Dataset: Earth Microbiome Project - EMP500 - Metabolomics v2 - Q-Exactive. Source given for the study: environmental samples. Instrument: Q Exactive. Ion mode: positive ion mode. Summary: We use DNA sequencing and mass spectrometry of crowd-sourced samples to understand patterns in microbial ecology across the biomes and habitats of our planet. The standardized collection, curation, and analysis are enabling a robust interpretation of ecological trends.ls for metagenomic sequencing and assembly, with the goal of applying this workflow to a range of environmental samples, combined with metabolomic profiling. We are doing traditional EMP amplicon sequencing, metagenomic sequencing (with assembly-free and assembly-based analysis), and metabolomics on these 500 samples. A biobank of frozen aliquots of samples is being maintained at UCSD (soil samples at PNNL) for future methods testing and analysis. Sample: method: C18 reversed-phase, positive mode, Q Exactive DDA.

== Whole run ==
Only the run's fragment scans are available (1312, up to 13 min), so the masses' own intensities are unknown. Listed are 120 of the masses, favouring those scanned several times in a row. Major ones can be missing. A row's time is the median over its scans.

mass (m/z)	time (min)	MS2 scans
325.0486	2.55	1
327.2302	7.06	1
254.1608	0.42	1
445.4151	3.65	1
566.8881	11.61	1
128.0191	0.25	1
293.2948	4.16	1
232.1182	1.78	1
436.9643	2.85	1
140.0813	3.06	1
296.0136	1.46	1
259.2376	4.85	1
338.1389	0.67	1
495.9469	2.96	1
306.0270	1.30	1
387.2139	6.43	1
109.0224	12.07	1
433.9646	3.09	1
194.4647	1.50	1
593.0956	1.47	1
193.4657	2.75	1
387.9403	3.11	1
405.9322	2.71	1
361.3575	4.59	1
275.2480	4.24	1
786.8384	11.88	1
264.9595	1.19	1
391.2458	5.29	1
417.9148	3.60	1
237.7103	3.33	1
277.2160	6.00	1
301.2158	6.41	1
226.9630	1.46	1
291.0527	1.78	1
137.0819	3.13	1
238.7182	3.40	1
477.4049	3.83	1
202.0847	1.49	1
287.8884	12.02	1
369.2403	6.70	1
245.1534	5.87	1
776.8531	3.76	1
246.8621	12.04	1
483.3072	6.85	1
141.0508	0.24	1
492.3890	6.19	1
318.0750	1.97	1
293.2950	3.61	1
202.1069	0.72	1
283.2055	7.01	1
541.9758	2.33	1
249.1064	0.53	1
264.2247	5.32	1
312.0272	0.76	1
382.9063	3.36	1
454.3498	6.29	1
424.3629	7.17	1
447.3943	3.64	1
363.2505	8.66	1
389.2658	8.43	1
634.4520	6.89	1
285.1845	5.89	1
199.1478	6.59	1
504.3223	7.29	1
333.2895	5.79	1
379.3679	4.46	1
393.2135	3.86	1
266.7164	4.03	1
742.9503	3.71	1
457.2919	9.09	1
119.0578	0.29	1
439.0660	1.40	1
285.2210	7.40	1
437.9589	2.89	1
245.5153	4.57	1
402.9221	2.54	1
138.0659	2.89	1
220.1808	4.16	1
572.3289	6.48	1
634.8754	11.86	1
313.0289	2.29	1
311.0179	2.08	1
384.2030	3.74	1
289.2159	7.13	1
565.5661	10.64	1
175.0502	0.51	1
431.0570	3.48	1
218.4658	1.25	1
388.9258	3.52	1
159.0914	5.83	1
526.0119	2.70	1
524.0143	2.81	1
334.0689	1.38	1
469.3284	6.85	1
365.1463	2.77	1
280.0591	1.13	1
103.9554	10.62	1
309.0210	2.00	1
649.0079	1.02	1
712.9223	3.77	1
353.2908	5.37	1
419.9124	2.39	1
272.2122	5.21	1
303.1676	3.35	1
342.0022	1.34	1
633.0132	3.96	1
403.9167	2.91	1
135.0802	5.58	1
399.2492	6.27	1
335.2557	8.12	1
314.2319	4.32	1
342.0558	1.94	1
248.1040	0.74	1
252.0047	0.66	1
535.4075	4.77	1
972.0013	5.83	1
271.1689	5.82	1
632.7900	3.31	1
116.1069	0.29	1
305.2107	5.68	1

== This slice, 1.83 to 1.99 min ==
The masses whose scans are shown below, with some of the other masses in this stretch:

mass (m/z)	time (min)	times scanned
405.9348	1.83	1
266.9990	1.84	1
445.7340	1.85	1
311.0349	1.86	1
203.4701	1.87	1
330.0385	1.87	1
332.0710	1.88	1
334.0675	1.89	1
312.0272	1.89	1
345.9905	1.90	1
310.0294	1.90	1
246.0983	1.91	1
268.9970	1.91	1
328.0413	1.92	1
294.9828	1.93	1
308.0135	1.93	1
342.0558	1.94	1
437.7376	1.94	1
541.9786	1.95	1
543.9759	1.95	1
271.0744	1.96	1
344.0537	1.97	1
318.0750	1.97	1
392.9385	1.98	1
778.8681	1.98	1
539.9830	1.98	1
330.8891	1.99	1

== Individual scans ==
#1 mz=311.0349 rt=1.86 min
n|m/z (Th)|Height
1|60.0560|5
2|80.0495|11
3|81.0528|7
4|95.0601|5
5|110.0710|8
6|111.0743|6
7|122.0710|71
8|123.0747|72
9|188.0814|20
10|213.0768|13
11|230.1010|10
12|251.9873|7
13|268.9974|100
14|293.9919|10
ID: By mass alone: 110.0710 C5H8N3+, 80.0495 C5H6N+.

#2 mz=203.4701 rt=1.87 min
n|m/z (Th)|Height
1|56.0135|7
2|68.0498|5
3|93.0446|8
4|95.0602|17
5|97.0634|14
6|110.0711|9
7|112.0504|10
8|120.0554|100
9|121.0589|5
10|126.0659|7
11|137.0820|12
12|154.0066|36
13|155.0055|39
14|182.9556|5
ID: Not annotated.

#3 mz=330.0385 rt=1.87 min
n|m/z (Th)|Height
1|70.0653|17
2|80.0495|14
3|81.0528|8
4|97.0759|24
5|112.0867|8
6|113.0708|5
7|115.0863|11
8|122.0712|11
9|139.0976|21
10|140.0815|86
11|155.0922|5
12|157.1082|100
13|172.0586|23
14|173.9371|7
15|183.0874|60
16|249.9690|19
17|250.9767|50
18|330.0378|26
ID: By mass alone: 140.0815 C6H10N3O+, 122.0712 C6H8N3+, 115.0863 C5H11N2O+, 113.0708 C5H9N2O+, 112.0867 C5H10N3+, 97.0759 C5H9N2+, 80.0495 C5H6N+, 70.0653 C4H8N+.

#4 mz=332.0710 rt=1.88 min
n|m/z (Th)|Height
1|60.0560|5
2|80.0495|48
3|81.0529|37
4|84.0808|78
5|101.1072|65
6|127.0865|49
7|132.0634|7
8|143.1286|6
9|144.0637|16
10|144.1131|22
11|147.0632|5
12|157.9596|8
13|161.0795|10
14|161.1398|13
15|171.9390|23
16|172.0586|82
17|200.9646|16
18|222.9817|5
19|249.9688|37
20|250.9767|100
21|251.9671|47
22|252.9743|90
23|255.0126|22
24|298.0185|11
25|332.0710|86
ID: By mass alone: 127.0865 C6H11N2O+, 101.1072 C5H13N2+, 84.0808 C5H10N+, 80.0495 C5H6N+.

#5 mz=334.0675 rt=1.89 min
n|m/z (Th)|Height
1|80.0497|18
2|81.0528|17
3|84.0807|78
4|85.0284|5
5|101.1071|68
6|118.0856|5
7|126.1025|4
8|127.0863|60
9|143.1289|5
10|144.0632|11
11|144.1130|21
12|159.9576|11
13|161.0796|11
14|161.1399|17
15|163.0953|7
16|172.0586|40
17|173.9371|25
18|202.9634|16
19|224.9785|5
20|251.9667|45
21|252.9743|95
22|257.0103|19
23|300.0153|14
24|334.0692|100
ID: By mass alone: 127.0863 C6H11N2O+, 101.1071 C5H13N2+, 85.0284 C4H5O2+, 84.0807 C5H10N+, 80.0497 C5H6N+.

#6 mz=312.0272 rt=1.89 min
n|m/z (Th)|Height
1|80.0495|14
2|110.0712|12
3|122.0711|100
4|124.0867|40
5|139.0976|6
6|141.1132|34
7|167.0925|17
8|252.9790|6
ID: By mass alone: 122.0711 C6H8N3+, 110.0712 C5H8N3+, 80.0495 C5H6N+.

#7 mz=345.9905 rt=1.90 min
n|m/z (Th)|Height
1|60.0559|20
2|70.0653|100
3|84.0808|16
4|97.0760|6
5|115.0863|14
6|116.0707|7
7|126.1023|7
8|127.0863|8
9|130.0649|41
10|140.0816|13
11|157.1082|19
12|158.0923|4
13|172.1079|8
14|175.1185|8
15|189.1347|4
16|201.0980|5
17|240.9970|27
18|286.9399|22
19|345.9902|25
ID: Likely formula C11H10BrN5O2 ([M+Na]+, ion C11H10BrN5NaO2+). Another ion of the same compound would help confirm this.
Peak assignments:
  345.9902 C11H10BrN5NaO2+ precursor
  240.9970 C9H10BrN2O+
  130.0649 C9H8N+
  97.0760 C5H9N2+
  70.0653 C4H8N+

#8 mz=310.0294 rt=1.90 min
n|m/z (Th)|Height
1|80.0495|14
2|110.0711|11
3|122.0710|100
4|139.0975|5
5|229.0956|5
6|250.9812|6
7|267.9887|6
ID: C11H12BrN5O, seen as [M+H]+. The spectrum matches N-[3-(2-amino-1H-imidazol-5-yl)prop-2-enyl]-4-bromo-1H-pyrrole-2-carboxamide, [nH]1cc(C=CCNC(=O)c2cc(Br)c[nH]2)nc1N (MSI level 2). Class: Organic acids and derivatives > Carboxylic acids and derivatives.
Peak assignments:
  139.0975 C6H11N4+ from *NCC=Cc1c[nH]c(N)n1
  122.0710 C6H8N3+ from *CC=Cc1c[nH]c(N)n1
  110.0711 C5H8N3+ from *C=Cc1c[nH]c(N)n1
  80.0495 C5H6N+

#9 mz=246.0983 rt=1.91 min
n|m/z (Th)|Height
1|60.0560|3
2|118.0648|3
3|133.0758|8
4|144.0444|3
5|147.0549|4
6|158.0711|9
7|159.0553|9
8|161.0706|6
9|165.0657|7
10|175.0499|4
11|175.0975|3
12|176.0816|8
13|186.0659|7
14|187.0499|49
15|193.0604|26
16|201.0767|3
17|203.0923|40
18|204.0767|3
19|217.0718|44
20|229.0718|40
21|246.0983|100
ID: Tentatively N=C1NC(=O)C(=C2CCNC(=O)c3[nH]ccc32)N1 (C11H11N5O2, [M+H]+).
Peak assignments:
  246.0983 C11H12N5O2+ precursor
  229.0718 C11H9N4O2+
  217.0718 C10H9N4O2+
  204.0767 C10H10N3O2+
  203.0923 C10H11N4O+
  201.0767 C10H9N4O+
  187.0499 C10H7N2O2+
  186.0659 C10H8N3O+
  176.0816 C9H10N3O+
  175.0975 C9H11N4+
  175.0499 C9H7N2O2+
  165.0657 C8H9N2O2+
  161.0706 C9H9N2O+
  159.0553 C9H7N2O+
  158.0711 C9H8N3+
  147.0549 C8H7N2O+
  144.0444 C9H6NO+
  133.0758 C8H9N2+
  118.0648 C8H8N+
Candidates for C11H11N5O2 [M+H]+, with the chance of each:
  N=C1NC(=O)C(=C2CCNC(=O)c3[nH]ccc32)N1 0.59
  NC1=NC(=C2CNC(=O)c3[nH]ccc3C2)C(=O)N1 0.06
  not listed 0.35

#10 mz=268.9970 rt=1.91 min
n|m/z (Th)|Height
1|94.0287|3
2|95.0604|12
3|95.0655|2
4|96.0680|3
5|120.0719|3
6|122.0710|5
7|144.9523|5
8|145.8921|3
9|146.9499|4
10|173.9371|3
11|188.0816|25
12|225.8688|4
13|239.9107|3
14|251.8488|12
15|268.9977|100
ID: By mass alone: 94.0287 C5H4NO+.

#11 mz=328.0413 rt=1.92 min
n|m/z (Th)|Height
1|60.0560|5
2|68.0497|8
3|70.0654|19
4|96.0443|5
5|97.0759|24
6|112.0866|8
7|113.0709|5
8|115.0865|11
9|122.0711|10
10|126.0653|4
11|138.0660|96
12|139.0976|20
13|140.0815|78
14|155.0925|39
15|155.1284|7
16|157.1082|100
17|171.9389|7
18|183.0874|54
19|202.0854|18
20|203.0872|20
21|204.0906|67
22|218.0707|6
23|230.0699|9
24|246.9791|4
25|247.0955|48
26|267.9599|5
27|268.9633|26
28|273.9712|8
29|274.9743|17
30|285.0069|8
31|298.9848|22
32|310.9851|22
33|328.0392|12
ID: Likely formula C11H14BrN5O2 ([M+H]+, ion C11H15BrN5O2+).
Peak assignments:
  328.0392 C11H15BrN5O2+ precursor
  202.0854 C10H10N4O+•
  183.0874 C7H11N4O2+
  171.9389 C5H3BrNO+
  157.1082 C6H13N4O+
  155.0925 C6H11N4O+
  140.0815 C6H10N3O+
  139.0976 C6H11N4+
  138.0660 C6H8N3O+
  126.0653 C5H8N3O+
  122.0711 C6H8N3+
  115.0865 C5H11N2O+
  113.0709 C5H9N2O+
  112.0866 C5H10N3+
  97.0759 C5H9N2+
  96.0443 C5H6NO+
  70.0654 C4H8N+
  68.0497 C4H6N+
Candidates for C11H14BrN5O2 [M+H]+, with the chance of each:
  NC1=NC(CCCNC(=O)c2cc(Br)c[nH]2)C(=O)N1 (in silico) 0.17
  not listed 0.83

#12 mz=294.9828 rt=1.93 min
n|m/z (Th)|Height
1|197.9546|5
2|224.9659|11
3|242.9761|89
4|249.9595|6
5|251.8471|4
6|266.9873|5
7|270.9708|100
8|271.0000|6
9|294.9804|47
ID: Likely inorganic or metal-containing ion.

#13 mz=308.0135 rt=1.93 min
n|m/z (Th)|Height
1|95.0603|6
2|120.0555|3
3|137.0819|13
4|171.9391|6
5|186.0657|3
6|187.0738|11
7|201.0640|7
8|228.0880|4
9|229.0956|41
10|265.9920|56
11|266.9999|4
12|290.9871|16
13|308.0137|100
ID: Likely formula C11H10BrN5O ([M+H]+, ion C11H11BrN5O+).
Peak assignments:
  308.0137 C11H11BrN5O+ precursor
  290.9871 C11H8BrN4O+
  265.9920 C10H9BrN3O+
  229.0956 C11H11N5O+•
  228.0880 C11H10N5O+
  201.0640 C9H7N5O+•
  187.0738 C10H9N3O+•
  186.0657 C10H8N3O+
  171.9391 C5H3BrNO+
  137.0819 C6H9N4+
  120.0555 C6H6N3+
  95.0603 C5H7N2+

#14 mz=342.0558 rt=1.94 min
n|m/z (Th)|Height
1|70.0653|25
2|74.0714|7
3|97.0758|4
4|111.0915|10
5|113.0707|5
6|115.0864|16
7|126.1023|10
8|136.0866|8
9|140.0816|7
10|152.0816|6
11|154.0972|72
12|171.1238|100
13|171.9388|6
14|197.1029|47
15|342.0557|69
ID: Likely formula C12H16BrN5O2 ([M+H]+, ion C12H17BrN5O2+).
Peak assignments:
  342.0557 C12H17BrN5O2+ precursor
  197.1029 C8H13N4O2+
  171.9388 C5H3BrNO+
  171.1238 C7H15N4O+
  154.0972 C7H12N3O+
  152.0816 C7H10N3O+
  140.0816 C6H10N3O+
  136.0866 C7H10N3+
  126.1023 C6H12N3+
  115.0864 C5H11N2O+
  113.0707 C5H9N2O+
  111.0915 C6H11N2+
  97.0758 C5H9N2+
  70.0653 C4H8N+
Candidates for C12H16BrN5O2 [M+H]+, with the chance of each:
  CN1C(=N)NC(=O)C1CCCNC(=O)c1cc(Br)c[nH]1 (in silico) 0.16
  not listed 0.84

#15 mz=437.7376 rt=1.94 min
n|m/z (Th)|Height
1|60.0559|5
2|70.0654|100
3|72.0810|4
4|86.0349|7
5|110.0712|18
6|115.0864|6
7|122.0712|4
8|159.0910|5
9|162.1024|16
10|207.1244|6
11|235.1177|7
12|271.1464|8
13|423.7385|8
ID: By mass alone: 162.1024 C9H12N3+, 159.0910 C10H11N2+, 115.0864 C5H11N2O+, 110.0712 C5H8N3+, 70.0654 C4H8N+.

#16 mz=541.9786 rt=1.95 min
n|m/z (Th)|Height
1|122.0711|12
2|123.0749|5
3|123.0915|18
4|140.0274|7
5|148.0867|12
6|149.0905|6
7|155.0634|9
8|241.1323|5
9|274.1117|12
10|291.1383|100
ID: By mass alone: 148.0867 C8H10N3+, 123.0915 C7H11N2+, 122.0711 C6H8N3+.

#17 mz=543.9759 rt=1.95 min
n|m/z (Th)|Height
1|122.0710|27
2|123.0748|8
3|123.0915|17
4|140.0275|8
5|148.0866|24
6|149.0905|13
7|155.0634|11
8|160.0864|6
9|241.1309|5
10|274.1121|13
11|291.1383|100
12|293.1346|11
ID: By mass alone: 160.0864 C9H10N3+, 148.0866 C8H10N3+, 123.0915 C7H11N2+, 122.0710 C6H8N3+.

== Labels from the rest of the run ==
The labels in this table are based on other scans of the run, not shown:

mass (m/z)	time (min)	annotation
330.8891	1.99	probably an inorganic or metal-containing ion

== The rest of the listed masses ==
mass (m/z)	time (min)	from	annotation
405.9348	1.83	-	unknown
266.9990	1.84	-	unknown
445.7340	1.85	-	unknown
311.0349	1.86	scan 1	unknown
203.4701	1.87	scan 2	unknown
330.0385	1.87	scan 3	unknown
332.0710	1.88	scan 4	unknown
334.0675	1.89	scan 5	unknown
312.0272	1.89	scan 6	unknown
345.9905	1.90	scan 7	probably C11H10BrN5O2 [M+Na]+
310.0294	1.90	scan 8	putatively N-[3-(2-amino-1H-imidazol-5-yl)prop-2-enyl]-4-bromo-1H-pyrrole-2-carboxamide, C11H12BrN5O [M+H]+
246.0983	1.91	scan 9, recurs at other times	tentatively N=C1NC(=O)C(=C2CCNC(=O)c3[nH]ccc32)N1, C11H11N5O2 [M+H]+ (perhaps background, or a peak's tail)
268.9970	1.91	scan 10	unknown
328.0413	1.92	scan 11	probably C11H14BrN5O2 [M+H]+
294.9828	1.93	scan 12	probably an inorganic or metal-containing ion
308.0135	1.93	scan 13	probably C11H10BrN5O [M+H]+
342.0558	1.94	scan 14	probably C12H16BrN5O2 [M+H]+
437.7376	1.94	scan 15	unknown
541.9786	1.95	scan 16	unknown
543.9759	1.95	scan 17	unknown
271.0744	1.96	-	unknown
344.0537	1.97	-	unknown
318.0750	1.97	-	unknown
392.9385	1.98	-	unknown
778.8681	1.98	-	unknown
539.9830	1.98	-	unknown